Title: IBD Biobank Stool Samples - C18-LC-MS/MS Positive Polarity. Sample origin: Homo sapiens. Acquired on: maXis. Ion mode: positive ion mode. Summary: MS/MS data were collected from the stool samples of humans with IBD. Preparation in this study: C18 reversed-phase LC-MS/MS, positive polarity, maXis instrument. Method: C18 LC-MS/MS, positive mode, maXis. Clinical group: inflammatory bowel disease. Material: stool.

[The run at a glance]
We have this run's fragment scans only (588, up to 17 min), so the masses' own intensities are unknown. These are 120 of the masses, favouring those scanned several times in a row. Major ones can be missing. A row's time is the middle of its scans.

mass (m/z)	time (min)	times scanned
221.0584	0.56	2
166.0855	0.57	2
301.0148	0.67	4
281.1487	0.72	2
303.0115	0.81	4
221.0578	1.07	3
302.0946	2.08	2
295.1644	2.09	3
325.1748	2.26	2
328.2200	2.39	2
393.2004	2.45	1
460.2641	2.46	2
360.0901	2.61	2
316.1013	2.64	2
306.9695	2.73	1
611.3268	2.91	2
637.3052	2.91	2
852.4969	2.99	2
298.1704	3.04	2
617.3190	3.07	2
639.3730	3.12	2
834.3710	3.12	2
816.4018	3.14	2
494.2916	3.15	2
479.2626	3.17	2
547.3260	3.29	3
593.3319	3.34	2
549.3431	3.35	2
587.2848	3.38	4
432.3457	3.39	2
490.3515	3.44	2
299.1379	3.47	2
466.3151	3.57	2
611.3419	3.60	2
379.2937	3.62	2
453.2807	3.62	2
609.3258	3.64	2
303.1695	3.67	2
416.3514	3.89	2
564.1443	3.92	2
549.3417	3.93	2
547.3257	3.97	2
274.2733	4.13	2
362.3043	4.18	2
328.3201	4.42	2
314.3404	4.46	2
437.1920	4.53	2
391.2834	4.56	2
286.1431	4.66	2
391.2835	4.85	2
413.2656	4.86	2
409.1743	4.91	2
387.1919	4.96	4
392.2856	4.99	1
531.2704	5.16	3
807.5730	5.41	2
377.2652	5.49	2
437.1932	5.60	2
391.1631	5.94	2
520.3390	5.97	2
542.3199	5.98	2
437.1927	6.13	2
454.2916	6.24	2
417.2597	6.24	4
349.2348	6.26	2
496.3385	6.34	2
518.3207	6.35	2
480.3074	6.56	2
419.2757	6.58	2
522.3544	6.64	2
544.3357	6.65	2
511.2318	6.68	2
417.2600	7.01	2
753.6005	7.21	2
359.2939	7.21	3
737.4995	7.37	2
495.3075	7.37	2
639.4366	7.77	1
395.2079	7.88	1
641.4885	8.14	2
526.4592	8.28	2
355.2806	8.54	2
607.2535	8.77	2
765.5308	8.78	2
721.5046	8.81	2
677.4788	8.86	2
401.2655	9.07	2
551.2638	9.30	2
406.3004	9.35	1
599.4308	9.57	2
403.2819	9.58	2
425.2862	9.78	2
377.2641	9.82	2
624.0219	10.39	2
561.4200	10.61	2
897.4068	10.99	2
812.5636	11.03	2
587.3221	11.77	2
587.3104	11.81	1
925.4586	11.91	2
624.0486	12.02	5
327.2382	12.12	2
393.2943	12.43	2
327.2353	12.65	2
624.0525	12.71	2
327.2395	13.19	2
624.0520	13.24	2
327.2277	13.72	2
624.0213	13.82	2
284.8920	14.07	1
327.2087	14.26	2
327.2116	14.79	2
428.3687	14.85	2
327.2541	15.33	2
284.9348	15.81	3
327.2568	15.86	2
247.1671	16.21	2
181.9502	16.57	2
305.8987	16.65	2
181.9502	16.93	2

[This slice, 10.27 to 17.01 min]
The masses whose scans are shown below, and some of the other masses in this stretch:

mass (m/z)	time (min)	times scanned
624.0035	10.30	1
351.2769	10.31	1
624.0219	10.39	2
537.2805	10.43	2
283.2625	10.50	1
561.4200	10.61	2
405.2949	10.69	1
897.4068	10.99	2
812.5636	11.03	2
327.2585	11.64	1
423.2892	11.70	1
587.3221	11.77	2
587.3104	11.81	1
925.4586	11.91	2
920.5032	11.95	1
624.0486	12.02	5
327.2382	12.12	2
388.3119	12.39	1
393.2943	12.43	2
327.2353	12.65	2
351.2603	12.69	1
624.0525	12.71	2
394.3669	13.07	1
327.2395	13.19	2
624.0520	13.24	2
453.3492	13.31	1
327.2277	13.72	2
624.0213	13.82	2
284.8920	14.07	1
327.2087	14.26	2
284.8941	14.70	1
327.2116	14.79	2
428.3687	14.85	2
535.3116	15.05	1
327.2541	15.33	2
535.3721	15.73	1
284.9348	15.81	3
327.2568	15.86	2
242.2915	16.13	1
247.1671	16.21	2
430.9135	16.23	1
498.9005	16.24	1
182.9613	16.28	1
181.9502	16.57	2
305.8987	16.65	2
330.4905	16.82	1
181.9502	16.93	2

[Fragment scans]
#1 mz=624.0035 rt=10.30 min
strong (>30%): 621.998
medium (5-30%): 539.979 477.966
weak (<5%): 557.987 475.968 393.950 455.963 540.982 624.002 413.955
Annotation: Likely inorganic or metal-containing ion.

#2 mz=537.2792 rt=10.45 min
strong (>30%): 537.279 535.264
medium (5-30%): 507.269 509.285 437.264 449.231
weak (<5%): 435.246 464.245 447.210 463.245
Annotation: Precursor loses CO to 509.285, CH2O to 507.269.

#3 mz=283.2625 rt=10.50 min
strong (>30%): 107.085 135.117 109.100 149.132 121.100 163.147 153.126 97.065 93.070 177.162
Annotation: The ion is C18H35O2+.
Fragment ions: 93.070: C7H9+; 97.065: C6H9O+; 107.085: C8H11+; 109.100: C8H13+; 121.100: C9H13+; 135.117: C10H15+; 149.132: C11H17+

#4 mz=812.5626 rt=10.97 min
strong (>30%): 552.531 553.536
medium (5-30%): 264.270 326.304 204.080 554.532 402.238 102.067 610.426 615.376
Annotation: Best ion formula, uncertain: C41H83NO12P+.

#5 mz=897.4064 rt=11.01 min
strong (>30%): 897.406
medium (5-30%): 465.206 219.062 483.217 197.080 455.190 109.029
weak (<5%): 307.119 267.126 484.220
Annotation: Best ion formula, uncertain: C42H66NaO19+. The call may need more than this one scan.
Fragment ions: 197.080: C10H13O4+; 219.062: C10H12NaO4+; 455.190: C22H31O10+; 465.206: C31H29O4+; 483.217: C22H36NaO10+; 897.406: C42H66NaO19+ (precursor)
Chance of each structure for C42H66O19 [M+Na]+: 4% CC(=O)OC1C(OC(=O)C(C)C)C(COC(=O)C(C)C)OC1(COC(=O)C(C)C)OC1OC(COC(=O)C(C)C)C(OC(=O)C(C)C)C(OC(=O)C(C)C)C1OC(=O)C(C)C; 4% CC(=O)OCC1OC(OC2OC(COC(=O)C(C)C)C(OC(=O)C(C)C)C(OC(=O)C(C)C)C2OC(=O)C(C)C)C(OC(=O)C(C)C)C(OC(=O)C(C)C)C1OC(=O)C(C)C; 3% CC(=O)OC1C(COC(=O)C(C)C)OC(OC2OC(COC(=O)C(C)C)C(OC(=O)C(C)C)C(OC(=O)C(C)C)C2OC(=O)C(C)C)C(OC(=O)C(C)C)C1OC(=O)C(C)C; 89% something else

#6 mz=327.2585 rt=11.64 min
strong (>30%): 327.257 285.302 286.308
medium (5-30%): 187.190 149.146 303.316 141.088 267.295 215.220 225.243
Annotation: No confident match or formula.

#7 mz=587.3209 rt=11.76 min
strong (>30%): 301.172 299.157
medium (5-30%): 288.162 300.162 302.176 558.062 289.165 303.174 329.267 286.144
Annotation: Best ion formula, uncertain: C34H43N4O5+.

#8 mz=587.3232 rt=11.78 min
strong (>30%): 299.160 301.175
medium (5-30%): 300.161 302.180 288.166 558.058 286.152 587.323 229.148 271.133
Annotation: Best ion formula, uncertain: C34H43N4O5+. This scan alone may not settle the call.

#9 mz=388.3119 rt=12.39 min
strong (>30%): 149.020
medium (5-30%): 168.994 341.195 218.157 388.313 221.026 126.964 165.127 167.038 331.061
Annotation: Fragments with one fitting formula: 165.127 C11H17O+.

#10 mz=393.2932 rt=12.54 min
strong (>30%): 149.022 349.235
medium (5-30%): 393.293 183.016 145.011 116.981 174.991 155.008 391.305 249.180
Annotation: Not annotated.

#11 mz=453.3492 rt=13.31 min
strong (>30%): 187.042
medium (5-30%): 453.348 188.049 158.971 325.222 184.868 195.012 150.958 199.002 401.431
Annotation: Not annotated.

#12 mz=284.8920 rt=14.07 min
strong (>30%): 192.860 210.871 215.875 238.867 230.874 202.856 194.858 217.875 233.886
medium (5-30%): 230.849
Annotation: Likely inorganic or metal-containing ion.

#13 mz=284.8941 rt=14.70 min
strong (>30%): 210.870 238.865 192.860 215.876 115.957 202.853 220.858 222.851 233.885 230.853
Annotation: Likely inorganic or metal-containing ion.

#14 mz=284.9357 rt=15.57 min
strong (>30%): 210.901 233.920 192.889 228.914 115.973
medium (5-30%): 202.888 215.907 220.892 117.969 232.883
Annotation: Likely inorganic or metal-containing ion.

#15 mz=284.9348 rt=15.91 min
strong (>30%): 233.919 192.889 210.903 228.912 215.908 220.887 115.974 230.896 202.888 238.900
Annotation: Likely inorganic or metal-containing ion.

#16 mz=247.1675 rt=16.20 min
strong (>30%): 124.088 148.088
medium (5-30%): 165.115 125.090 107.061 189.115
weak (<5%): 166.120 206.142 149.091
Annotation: Best ion formula, uncertain: C16H23O2+.
Fragment ions: 148.088: C10H12O+•

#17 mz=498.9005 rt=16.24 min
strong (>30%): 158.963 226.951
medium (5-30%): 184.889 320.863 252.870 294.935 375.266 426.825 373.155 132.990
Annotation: Likely salt cluster ion.

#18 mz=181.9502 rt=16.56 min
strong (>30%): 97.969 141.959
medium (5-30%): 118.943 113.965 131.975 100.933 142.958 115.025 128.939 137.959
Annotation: Likely inorganic or metal-containing ion.

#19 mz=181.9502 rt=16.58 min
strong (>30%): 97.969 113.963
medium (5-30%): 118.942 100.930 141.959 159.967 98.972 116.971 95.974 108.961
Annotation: Likely inorganic or metal-containing ion.

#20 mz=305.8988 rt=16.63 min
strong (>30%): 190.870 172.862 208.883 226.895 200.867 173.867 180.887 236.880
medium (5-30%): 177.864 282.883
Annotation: Likely inorganic or metal-containing ion.

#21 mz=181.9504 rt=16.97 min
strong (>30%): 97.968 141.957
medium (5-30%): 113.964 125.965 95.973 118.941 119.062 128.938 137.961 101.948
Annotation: Likely inorganic or metal-containing ion.

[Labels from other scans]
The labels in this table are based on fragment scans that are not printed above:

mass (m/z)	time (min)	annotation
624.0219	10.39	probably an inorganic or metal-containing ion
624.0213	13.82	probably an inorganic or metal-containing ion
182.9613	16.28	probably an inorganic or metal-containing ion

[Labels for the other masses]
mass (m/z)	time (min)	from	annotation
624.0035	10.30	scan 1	probably an inorganic or metal-containing ion
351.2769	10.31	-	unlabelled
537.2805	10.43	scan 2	unlabelled
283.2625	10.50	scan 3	C18H35O2+
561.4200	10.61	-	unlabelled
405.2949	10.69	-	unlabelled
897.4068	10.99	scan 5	tentatively C42H66NaO19+
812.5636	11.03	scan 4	tentatively C41H83NO12P+
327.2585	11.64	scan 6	unlabelled
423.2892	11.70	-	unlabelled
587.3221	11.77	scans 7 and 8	tentatively C34H43N4O5+
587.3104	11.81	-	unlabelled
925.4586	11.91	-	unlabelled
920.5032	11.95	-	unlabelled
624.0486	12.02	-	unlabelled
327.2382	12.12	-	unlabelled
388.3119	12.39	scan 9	unlabelled
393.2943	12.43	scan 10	unlabelled
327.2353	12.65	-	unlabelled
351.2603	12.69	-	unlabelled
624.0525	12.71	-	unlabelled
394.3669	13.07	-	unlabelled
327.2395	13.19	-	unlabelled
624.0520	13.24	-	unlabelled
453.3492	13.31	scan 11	unlabelled
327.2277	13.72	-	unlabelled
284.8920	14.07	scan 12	probably an inorganic or metal-containing ion
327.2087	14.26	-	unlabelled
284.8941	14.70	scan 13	probably an inorganic or metal-containing ion
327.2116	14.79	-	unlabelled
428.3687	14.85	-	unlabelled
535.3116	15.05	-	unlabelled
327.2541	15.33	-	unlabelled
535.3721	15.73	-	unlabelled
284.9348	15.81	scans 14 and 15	probably an inorganic or metal-containing ion
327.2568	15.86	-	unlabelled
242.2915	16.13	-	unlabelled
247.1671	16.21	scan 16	tentatively C16H23O2+
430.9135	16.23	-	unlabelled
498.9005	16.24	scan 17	probably a salt cluster ion
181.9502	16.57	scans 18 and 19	probably an inorganic or metal-containing ion
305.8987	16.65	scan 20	probably an inorganic or metal-containing ion
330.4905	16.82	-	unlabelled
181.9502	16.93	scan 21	probably an inorganic or metal-containing ion